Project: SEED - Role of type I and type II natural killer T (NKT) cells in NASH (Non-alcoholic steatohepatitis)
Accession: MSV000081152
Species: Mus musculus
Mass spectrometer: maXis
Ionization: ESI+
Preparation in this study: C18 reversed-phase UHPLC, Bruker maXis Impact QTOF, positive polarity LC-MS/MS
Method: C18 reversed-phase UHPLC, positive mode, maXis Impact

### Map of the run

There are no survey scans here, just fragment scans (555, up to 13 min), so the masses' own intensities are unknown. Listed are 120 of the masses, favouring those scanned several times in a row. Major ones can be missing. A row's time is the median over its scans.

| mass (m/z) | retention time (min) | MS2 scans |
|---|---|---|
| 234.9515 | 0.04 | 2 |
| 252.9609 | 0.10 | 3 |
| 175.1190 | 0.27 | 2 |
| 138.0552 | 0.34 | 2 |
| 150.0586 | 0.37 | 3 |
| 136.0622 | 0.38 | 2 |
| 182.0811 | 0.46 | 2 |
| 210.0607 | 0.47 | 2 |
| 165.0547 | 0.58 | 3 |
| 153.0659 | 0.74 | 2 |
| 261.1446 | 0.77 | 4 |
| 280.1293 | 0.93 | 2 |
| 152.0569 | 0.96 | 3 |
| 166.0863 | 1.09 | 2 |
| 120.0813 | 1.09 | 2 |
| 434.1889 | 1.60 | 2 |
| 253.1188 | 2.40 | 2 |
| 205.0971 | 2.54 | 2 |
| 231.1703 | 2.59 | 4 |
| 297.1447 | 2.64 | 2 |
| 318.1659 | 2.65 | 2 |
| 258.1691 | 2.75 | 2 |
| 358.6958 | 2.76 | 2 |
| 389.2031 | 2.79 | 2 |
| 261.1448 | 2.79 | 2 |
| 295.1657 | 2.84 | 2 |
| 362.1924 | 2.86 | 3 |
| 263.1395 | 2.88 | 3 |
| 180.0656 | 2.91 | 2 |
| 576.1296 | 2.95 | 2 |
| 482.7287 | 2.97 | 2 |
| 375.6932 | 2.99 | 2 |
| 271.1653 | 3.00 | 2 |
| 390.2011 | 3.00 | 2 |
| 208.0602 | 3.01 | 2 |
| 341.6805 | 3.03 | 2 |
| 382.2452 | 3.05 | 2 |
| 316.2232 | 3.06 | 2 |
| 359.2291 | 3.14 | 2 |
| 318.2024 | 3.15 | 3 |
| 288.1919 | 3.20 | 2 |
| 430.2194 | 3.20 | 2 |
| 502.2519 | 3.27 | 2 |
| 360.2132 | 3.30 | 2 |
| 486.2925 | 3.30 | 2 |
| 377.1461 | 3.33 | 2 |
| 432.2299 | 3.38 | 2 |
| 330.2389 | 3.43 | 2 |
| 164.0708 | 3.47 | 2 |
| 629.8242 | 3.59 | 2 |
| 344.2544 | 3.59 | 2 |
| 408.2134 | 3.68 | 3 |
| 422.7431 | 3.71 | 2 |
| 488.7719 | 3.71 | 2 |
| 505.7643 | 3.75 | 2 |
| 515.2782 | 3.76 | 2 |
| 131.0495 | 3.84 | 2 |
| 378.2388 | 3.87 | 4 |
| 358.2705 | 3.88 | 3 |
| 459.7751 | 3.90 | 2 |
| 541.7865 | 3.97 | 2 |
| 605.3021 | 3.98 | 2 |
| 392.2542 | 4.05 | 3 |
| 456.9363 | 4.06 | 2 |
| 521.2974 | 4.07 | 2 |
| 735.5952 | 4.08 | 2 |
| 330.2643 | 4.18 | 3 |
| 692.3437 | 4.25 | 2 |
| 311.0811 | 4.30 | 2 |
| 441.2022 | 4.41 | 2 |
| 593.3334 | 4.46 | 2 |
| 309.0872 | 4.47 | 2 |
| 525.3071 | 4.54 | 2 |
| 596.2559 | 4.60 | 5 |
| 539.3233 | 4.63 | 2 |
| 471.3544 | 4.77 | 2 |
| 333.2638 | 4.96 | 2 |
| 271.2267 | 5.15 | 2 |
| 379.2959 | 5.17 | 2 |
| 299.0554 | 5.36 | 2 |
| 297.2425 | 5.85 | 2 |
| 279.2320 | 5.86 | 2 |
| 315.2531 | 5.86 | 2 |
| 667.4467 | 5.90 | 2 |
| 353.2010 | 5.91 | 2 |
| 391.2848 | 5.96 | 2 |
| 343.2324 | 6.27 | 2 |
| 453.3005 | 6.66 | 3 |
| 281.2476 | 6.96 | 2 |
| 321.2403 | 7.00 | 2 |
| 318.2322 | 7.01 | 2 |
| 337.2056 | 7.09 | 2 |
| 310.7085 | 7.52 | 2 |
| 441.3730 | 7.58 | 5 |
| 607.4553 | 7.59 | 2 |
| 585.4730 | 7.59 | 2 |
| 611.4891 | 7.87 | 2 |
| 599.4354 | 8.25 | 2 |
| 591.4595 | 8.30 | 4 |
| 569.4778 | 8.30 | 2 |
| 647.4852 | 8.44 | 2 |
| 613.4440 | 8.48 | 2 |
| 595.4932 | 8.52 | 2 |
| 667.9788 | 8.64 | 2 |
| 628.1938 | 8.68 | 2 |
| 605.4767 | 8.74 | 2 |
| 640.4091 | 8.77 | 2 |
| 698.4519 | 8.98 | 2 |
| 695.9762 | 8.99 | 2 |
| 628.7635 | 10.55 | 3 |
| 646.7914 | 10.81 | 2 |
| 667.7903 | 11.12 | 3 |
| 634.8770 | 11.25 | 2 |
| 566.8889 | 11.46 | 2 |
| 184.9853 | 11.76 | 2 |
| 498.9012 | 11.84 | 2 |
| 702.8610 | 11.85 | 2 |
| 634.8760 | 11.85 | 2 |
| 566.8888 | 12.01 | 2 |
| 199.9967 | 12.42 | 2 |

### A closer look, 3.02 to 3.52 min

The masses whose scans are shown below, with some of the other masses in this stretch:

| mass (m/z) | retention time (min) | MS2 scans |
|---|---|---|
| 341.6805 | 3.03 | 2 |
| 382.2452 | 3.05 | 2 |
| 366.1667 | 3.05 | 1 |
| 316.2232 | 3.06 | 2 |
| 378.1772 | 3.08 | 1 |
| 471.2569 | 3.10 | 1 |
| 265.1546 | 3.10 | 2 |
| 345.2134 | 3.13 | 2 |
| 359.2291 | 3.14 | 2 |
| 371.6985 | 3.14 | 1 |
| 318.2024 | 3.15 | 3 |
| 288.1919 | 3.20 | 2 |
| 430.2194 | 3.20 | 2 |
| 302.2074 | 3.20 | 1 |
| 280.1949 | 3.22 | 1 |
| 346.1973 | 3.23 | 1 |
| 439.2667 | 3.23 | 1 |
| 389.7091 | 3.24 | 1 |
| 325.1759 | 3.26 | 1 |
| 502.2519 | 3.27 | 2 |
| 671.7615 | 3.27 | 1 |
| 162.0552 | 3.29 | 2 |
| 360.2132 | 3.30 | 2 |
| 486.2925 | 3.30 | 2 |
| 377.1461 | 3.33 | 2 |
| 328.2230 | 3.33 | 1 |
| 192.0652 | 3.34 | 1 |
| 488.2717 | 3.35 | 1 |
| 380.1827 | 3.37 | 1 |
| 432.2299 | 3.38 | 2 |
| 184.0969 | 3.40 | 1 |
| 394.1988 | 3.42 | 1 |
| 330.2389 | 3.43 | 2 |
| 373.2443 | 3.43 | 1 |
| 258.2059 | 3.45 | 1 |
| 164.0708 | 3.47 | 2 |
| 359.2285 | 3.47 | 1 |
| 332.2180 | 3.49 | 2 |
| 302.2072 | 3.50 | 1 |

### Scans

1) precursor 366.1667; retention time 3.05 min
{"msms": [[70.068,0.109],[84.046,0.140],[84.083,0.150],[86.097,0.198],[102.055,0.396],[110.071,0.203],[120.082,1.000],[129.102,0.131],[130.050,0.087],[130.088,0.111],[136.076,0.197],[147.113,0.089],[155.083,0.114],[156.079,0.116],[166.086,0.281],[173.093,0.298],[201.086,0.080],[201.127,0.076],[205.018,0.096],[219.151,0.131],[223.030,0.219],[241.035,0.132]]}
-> [M+H]+ of C17H23N3O6; a weak lead is Ala-Phe-Glu, CC(N)C(=O)NC(Cc1ccccc1)C(=O)NC(CCC(=O)O)C(=O)O or something close to it.
Peaks: 86.097: C5H12N+; 102.055: C4H8NO2+; 110.071: C5H8N3+; 120.082: C8H10N+; 129.102: C6H13N2O+; 130.050: C5H8NO3+; 130.088: C6H12NO2+; 136.076: C8H10NO+; 147.113: C6H15N2O2+; 155.083: C7H11N2O2+; 166.086: C9H12NO2+; 173.093: C7H13N2O3+

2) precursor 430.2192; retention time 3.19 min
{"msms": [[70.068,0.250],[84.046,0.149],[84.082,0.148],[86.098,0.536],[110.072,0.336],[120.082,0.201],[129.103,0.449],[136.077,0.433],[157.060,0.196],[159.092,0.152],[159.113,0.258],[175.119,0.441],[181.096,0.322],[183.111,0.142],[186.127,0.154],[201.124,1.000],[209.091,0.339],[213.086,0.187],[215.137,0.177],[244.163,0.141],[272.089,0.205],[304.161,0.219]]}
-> Fragments with one fitting formula: 159.113 C7H15N2O2+, 159.092 C10H11N2+, 129.103 C6H13N2O+, 84.082 C5H10N+. Often a marker: 159.092 (tryptophan immonium); isomers are possible. Formula: undetermined. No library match.

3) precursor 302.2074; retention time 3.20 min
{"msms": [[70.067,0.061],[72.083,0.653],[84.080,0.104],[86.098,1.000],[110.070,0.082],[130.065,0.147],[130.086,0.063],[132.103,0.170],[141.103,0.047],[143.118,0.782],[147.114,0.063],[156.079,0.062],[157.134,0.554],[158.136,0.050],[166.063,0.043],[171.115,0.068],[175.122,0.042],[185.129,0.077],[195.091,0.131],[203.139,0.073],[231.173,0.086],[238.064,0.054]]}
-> C14H28N3O4+; most likely C14H27N3O4 as [M+H]+. No structure assigned. A better scan would help confirm this.
Peaks: 86.098: C5H12N+; 130.065: C9H8N+; 132.103: C6H14NO2+; 141.103: C7H13N2O+; 143.118: C7H15N2O+; 147.114: C6H15N2O2+; 157.134: C8H17N2O+; 185.129: C9H17N2O2+; 203.139: C9H19N2O3+
Candidates for C14H27N3O4 [M+H]+, with the chance of each: Ala-Leu-Val, CC(C)CC(NC(=O)C(C)N)C(=O)NC(C(=O)O)C(C)C 0.11; Ala-Ile-Val, CCC(C)C(NC(=O)C(C)N)C(=O)NC(C(=O)O)C(C)C 0.10; Leu-Ala-Val, CC(C)CC(N)C(=O)NC(C)C(=O)NC(C(=O)O)C(C)C 0.03; not listed 0.76

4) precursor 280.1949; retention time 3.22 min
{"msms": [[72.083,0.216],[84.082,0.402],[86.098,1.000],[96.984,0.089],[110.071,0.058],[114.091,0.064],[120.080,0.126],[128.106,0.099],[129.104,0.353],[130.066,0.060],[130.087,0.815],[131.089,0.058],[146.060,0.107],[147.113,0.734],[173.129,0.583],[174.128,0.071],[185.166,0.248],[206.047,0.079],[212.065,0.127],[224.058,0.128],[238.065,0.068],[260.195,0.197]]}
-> Formula: undetermined. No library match.

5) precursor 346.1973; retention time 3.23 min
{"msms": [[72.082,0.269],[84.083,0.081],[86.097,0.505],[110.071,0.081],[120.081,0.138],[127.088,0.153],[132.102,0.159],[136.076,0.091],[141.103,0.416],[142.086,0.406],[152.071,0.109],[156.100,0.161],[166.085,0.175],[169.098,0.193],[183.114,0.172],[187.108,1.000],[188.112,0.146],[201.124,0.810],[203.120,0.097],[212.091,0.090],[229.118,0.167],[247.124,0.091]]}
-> [M+H]+ of C15H27N3O6; a weak lead is Leu-Asp-Val, CC(C)CC(N)C(=O)NC(CC(=O)O)C(=O)NC(C(=O)O)C(C)C or something close to it.
Peaks: 86.097: C5H12N+; 110.071: C5H8N3+; 120.081: C8H10N+; 132.102: C6H14NO2+; 136.076: C8H10NO+; 141.103: C7H13N2O+; 142.086: C7H12NO2+; 152.071: C8H10NO2+; 169.098: C8H13N2O2+; 183.114: C9H15N2O2+; 187.108: C8H15N2O3+; 201.124: C9H17N2O3+; 229.118: C10H17N2O4+

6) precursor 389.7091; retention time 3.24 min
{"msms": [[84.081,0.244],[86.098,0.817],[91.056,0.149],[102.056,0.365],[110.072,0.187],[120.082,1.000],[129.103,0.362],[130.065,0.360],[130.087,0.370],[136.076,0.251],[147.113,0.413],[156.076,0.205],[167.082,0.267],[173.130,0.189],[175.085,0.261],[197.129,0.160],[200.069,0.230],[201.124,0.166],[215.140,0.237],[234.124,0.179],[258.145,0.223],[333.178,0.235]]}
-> Fragments with one fitting formula: 167.082 C8H11N2O2+, 136.076 C8H10NO+, 130.087 C6H12NO2+, 130.065 C9H8N+, 129.103 C6H13N2O+, 120.082 C8H10N+, 110.072 C5H8N3+, 84.081 C5H10N+. Often a marker: 136.076 (tyrosine immonium), 130.065 (indole methylene), 120.082 (phenylalanine immonium); isomers are possible. Formula: undetermined. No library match.

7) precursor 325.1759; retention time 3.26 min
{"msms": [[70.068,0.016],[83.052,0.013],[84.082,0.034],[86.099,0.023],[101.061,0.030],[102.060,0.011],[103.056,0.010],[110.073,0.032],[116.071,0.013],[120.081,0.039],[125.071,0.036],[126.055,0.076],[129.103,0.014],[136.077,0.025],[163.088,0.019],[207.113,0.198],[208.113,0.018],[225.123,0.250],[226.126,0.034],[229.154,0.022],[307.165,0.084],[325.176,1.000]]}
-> Tentative composition C16H25N2O5+. A better scan would help confirm this.
Peaks: 84.082: C5H10N+; 101.061: C5H9O2+; 116.071: C5H10NO2+; 120.081: C8H10N+; 125.071: C6H9N2O+; 126.055: C6H8NO2+; 129.103: C6H13N2O+; 136.077: C8H10NO+; 163.088: C9H11N2O+; 207.113: C11H15N2O2+; 208.113: C15H14N+; 325.176: C16H25N2O5+ (precursor)

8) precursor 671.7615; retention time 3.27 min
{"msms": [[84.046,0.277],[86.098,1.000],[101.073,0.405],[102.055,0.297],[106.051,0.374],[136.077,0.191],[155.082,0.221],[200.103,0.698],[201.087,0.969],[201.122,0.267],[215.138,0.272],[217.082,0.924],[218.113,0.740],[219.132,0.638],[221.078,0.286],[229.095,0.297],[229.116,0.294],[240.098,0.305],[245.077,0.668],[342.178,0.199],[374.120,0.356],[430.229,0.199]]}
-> Fragments with one fitting formula: 155.082 C7H11N2O2+, 136.077 C8H10NO+, 102.055 C4H8NO2+. Often a marker: 136.077 (tyrosine immonium); isomers are possible. Formula: undetermined. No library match.

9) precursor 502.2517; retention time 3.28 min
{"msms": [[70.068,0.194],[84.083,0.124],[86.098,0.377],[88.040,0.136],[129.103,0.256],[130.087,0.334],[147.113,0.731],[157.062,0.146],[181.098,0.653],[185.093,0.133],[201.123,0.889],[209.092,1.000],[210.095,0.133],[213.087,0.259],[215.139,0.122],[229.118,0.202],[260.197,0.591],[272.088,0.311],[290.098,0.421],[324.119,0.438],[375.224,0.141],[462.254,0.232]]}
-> Tentative composition C21H36N5O9+. This spectrum alone may not be enough to confirm it.
Peaks: 88.040: C3H6NO2+; 129.103: C6H13N2O+; 130.087: C6H12NO2+; 147.113: C6H15N2O2+; 157.062: C6H9N2O3+; 181.098: C9H13N2O2+; 185.093: C8H13N2O3+; 201.123: C9H17N2O3+; 209.092: C10H13N2O3+; 213.087: C9H13N2O4+; 215.139: C10H19N2O3+; 229.118: C8H15N5O3+•; 260.197: C12H26N3O3+; 272.088: C10H14N3O6+; 290.098: C10H16N3O7+; 375.224: C16H31N4O6+

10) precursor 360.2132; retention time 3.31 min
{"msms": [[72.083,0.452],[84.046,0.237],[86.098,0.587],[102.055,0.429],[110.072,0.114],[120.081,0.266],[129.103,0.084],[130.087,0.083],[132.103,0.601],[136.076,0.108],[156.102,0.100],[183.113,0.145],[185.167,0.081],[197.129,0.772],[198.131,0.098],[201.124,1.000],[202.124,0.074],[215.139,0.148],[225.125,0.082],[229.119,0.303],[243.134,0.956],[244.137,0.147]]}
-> C16H30N3O6+; most likely C16H29N3O6 as [M+H]+. No structure assigned.
Peaks: 102.055: C4H8NO2+; 110.072: C5H8N3+; 120.081: C8H10N+; 129.103: C6H13N2O+; 130.087: C6H12NO2+; 132.103: C6H14NO2+; 136.076: C8H10NO+; 156.102: C8H14NO2+; 183.113: C9H15N2O2+; 197.129: C10H17N2O2+; 201.124: C9H17N2O3+; 202.124: C13H16NO+; 215.139: C10H19N2O3+; 225.125: C11H17N2O3+; 229.119: C10H17N2O4+; 243.134: C11H19N2O4+
Candidates for C16H29N3O6 [M+H]+, with the chance of each: Val-Glu-Leu, CC(C)CC(NC(=O)C(CCC(=O)O)NC(=O)C(N)C(C)C)C(=O)O 0.11; Glu-Leu-Val, CC(C)CC(NC(=O)C(N)CCC(=O)O)C(=O)NC(C(=O)O)C(C)C 0.06; Val-Glu-Ile, CCC(C)C(NC(=O)C(CCC(=O)O)NC(=O)C(N)C(C)C)C(=O)O 0.06; Glu-Val-Leu, CC(C)CC(NC(=O)C(NC(=O)C(N)CCC(=O)O)C(C)C)C(=O)O 0.04; Glu-Ile-Val, CCC(C)C(NC(=O)C(N)CCC(=O)O)C(=O)NC(C(=O)O)C(C)C 0.03; not listed 0.70

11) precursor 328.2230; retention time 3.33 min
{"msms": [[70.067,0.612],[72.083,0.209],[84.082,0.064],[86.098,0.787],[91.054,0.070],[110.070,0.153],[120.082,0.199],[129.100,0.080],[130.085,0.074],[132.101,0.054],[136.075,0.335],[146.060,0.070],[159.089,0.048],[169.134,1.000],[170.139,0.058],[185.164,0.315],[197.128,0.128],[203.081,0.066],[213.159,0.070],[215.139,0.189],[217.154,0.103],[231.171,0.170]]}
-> C16H30N3O4+; most likely C16H29N3O4 as [M+H]+. No structure assigned.

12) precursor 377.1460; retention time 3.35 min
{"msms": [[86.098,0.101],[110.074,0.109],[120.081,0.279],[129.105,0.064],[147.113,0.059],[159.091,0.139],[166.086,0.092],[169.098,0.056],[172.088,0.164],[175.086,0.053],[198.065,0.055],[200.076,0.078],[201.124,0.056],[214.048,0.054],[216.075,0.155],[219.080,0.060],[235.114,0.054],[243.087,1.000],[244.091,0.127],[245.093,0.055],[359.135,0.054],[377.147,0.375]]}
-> Tentatively Riboflavin, Cc1cc2nc3c(=O)[nH]c(=O)nc-3n(CC(O)C(O)C(O)CO)c2cc1C (C17H20N4O6, [M+H]+). Likely class: Pteridines and derivatives.
Peaks: 120.081: C8H10N+; 147.113: C6H15N2O2+; 159.091: C10H11N2+; 166.086: C9H12NO2+; 169.098: C8H13N2O2+; 172.088: C10H10N3+; 175.086: C10H11N2O+; 201.124: C9H17N2O3+; 216.075: C8H12N2O5+•; 243.087: C11H15O6+; 359.135: C17H19N4O5+; 377.147: C17H21N4O6+ (precursor)
Candidates for C17H20N4O6 [M+H]+, with the chance of each: Riboflavin, Cc1cc2nc3c(=O)[nH]c(=O)nc-3n(CC(O)C(O)C(O)CO)c2cc1C 0.70; Cc1cc2nc(-c3nnco3)c(=O)n(CC(O)C(O)C(O)CO)c2cc1C 0.08; Cc1cc2nc3[nH]c(=O)n(CC(O)C(O)C(O)CO)c(=O)c3nc2cc1C 0.05; Cc1cccc2c1nc1c(=O)n(C)c(=O)nc-1n2CC(O)C(O)C(O)CO 0.04; not listed 0.13

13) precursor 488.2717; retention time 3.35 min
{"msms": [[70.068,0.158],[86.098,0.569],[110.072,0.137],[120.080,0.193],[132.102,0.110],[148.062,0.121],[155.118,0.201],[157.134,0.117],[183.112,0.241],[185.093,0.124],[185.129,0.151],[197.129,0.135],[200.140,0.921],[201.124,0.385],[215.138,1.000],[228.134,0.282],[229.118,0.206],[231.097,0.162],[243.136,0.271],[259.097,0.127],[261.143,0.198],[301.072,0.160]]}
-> C21H38N5O8+; most likely C21H37N5O8 as [M+H]+. No structure assigned. A better scan would help confirm this.
Peaks: 86.098: C5H12N+; 110.072: C5H8N3+; 120.080: C8H10N+; 132.102: C6H14NO2+; 155.118: C8H15N2O+; 157.134: C8H17N2O+; 183.112: C7H13N5O+•; 185.093: C8H13N2O3+; 185.129: C9H17N2O2+; 197.129: C10H17N2O2+; 200.140: C9H18N3O2+; 201.124: C9H17N2O3+; 231.097: C7H13N5O4+•; 243.136: C14H17N3O+•; 259.097: C15H15O4+

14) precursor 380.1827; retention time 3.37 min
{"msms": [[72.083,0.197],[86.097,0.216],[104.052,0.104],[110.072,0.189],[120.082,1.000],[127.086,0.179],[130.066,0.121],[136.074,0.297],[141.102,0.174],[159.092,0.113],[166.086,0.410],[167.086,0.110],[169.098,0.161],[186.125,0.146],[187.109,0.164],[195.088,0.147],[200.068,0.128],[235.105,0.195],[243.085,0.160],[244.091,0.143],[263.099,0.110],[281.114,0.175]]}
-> C18H26N3O6+; most likely C18H25N3O6 as [M+H]+. No structure assigned.
Peaks: 86.097: C5H12N+; 110.072: C5H8N3+; 120.082: C8H10N+; 127.086: C6H11N2O+; 130.066: C9H8N+; 141.102: C7H13N2O+; 159.092: C10H11N2+; 166.086: C9H12NO2+; 167.086: C13H11+; 169.098: C8H13N2O2+; 186.125: C8H16N3O2+; 187.109: C8H15N2O3+; 200.068: C7H10N3O4+; 243.085: C9H13N3O5+•; 281.114: C13H17N2O5+
Candidates for C18H25N3O6 [M+H]+, with the chance of each: Val-Asp-Phe, CC(C)C(N)C(=O)NC(CC(=O)O)C(=O)NC(Cc1ccccc1)C(=O)O 0.18; not listed 0.82

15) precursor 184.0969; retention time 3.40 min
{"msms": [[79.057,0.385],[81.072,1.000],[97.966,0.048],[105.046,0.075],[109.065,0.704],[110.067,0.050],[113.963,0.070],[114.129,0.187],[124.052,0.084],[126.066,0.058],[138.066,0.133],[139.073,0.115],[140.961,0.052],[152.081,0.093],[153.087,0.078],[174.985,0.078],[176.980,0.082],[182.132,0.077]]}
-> Tentative composition C9H14NO3+. Another ion of the same compound would help confirm this. Some main peaks are unassigned, so the spectrum may be mixed.

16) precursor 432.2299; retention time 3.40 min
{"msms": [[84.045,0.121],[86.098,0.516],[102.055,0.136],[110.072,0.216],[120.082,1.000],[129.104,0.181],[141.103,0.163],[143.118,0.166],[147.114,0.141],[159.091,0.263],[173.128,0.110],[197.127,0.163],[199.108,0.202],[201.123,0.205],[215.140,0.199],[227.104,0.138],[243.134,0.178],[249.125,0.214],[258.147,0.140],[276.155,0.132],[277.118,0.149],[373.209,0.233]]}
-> Fragments with one fitting formula: 141.103 C7H13N2O+, 120.082 C8H10N+, 102.055 C4H8NO2+. Often a marker: 120.082 (phenylalanine immonium); isomers are possible. Formula: undetermined. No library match.

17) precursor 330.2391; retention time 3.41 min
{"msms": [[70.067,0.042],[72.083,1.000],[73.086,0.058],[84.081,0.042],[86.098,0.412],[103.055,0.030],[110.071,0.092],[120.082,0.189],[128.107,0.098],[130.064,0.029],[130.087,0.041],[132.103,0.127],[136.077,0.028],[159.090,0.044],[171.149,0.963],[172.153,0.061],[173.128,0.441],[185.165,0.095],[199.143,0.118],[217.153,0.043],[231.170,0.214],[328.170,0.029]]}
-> The ion is C16H32N3O4+. A better scan would help confirm this.

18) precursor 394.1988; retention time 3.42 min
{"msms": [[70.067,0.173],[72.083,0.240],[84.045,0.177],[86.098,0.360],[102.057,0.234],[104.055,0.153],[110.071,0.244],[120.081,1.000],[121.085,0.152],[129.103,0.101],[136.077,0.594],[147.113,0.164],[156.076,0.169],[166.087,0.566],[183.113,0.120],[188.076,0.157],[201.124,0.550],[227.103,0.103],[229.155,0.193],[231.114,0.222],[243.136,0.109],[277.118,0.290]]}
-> Likely Glu-Val-Phe, CC(C)C(NC(=O)C(N)CCC(=O)O)C(=O)NC(Cc1ccccc1)C(=O)O or a close isomer (C19H27N3O6, [M+H]+).
Peaks: 84.045: C4H6NO+; 110.071: C5H8N3+; 120.081: C8H10N+; 129.103: C6H13N2O+; 136.077: C8H10NO+; 147.113: C6H15N2O2+; 156.076: C6H10N3O2+; 166.087: C9H12NO2+; 183.113: C9H15N2O2+; 201.124: C9H17N2O3+; 227.103: C10H15N2O4+; 229.155: C11H21N2O3+; 231.114: C13H15N2O2+; 243.136: C14H17N3O+•
Candidates for C19H27N3O6 [M+H]+, with the chance of each: Glu-Val-Phe, CC(C)C(NC(=O)C(N)CCC(=O)O)C(=O)NC(Cc1ccccc1)C(=O)O 0.07; Glu-Phe-Val, CC(C)C(NC(=O)C(Cc1ccccc1)NC(=O)C(N)CCC(=O)O)C(=O)O 0.04; not listed 0.89

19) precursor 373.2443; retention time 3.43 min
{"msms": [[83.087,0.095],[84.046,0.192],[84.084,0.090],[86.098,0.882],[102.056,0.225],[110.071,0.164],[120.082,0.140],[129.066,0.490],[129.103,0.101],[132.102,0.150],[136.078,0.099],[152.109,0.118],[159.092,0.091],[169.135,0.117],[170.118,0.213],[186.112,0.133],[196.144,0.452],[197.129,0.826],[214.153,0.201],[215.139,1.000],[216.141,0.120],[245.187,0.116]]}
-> C17H33N4O5+; most likely C17H32N4O5 as [M+H]+. No structure assigned.
Peaks: 83.087: C6H11+; 84.046: C4H6NO+; 102.056: C4H8NO2+; 110.071: C5H8N3+; 120.082: C8H10N+; 129.066: C5H9N2O2+; 129.103: C6H13N2O+; 132.102: C6H14NO2+; 159.092: C10H11N2+; 169.135: C9H17N2O+; 170.118: C9H16NO2+; 196.144: C10H18N3O+; 197.129: C10H17N2O2+; 215.139: C10H19N2O3+; 245.187: C12H25N2O3+

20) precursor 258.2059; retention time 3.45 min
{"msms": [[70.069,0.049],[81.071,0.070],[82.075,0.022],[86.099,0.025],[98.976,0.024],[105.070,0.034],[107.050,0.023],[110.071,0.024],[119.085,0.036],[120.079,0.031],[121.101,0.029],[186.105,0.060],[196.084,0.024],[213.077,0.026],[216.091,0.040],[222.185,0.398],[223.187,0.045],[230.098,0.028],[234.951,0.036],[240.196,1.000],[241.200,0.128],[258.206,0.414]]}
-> C14H28NO3+; most likely C14H27NO3 as [M+H]+. No structure assigned. A better scan would help confirm this.
Peaks: 81.071: C6H9+; 240.196: C14H26NO2+; 258.206: C14H28NO3+ (precursor)
Candidates for C14H27NO3 [M+H]+, with the chance of each: CC1NC(CCCCCCCC(=O)O)CCC1O 0.10; not listed 0.90

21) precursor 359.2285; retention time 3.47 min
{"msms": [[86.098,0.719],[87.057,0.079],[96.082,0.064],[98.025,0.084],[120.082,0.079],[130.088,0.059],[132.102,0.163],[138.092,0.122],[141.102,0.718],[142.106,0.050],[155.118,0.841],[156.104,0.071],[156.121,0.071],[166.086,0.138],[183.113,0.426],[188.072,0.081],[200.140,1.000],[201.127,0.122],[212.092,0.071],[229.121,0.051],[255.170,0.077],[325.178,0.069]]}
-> C16H31N4O5+; most likely C16H30N4O5 as [M+H]+. No structure assigned. Likely class: Polypeptides.
Peaks: 96.082: C6H10N+; 98.025: C4H4NO2+; 120.082: C8H10N+; 132.102: C6H14NO2+; 138.092: C8H12NO+; 141.102: C7H13N2O+; 155.118: C8H15N2O+; 166.086: C9H12NO2+; 183.113: C9H15N2O2+; 188.072: C11H10NO2+; 200.140: C9H18N3O2+; 212.092: C10H14NO4+; 255.170: C13H23N2O3+

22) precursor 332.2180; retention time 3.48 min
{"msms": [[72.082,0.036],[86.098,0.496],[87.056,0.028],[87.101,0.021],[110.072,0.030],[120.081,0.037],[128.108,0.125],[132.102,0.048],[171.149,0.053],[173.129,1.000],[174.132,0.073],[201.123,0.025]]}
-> C15H30N3O5+; most likely C15H29N3O5 as [M+H]+. No structure assigned. A better scan would help confirm this.
Peaks: 86.098: C5H12N+; 128.108: C7H14NO+; 132.102: C6H14NO2+; 171.149: C9H19N2O+; 173.129: C8H17N2O2+
Candidates for C15H29N3O5 [M+H]+, with the chance of each: Val-Thr-Ile, CCC(C)C(NC(=O)C(NC(=O)C(N)C(C)C)C(C)O)C(=O)O 0.09; Thr-Val-Leu, CC(C)CC(NC(=O)C(NC(=O)C(N)C(C)O)C(C)C)C(=O)O 0.03; Val-Thr-Leu, CC(C)CC(NC(=O)C(NC(=O)C(N)C(C)C)C(C)O)C(=O)O 0.03; not listed 0.85

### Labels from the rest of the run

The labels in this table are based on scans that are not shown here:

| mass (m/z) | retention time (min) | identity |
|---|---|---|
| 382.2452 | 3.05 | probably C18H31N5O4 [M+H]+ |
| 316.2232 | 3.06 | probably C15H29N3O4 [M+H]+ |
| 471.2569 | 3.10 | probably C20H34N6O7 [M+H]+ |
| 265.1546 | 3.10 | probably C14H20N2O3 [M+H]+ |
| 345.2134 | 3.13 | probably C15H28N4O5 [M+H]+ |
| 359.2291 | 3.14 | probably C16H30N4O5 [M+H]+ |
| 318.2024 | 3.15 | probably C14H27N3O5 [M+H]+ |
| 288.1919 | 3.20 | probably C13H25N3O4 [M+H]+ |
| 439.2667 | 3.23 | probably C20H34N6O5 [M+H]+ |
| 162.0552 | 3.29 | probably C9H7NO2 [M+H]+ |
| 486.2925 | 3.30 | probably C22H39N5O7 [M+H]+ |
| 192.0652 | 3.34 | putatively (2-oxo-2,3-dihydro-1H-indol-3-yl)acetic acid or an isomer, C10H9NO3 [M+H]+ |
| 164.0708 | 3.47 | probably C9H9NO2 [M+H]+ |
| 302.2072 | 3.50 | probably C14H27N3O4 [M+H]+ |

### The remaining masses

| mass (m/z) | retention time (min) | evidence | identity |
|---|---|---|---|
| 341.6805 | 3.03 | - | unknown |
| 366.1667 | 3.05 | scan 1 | tentatively Ala-Phe-Glu or an isomer, C17H23N3O6 [M+H]+ |
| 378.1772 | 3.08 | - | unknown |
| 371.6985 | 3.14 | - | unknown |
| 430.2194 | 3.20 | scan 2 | unknown |
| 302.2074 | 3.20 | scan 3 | probably C14H27N3O4 [M+H]+ |
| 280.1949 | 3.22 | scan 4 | unknown |
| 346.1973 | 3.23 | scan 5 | tentatively Leu-Asp-Val or an isomer, C15H27N3O6 [M+H]+ |
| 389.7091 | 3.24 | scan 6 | unknown |
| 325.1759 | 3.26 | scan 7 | tentatively C16H25N2O5+ |
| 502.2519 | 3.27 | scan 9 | tentatively C21H36N5O9+ |
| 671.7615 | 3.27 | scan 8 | unknown |
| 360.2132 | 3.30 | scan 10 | probably C16H29N3O6 [M+H]+ |
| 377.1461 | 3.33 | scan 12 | tentatively Riboflavin, C17H20N4O6 [M+H]+ |
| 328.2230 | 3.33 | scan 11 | probably C16H29N3O4 [M+H]+ |
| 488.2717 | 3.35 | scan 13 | probably C21H37N5O8 [M+H]+ |
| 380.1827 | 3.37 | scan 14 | probably C18H25N3O6 [M+H]+ |
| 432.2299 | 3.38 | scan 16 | unknown |
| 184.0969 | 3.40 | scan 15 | tentatively C9H14NO3+ (the spectrum may be mixed) |
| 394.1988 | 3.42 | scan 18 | likely Glu-Val-Phe or an isomer, C19H27N3O6 [M+H]+ |
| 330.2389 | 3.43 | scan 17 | probably C16H32N3O4+ |
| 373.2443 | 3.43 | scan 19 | probably C17H32N4O5 [M+H]+ |
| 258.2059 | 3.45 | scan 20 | probably C14H27NO3 [M+H]+ |
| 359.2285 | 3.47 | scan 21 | probably C16H30N4O5 [M+H]+ |
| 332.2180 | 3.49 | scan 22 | probably C15H29N3O5 [M+H]+ |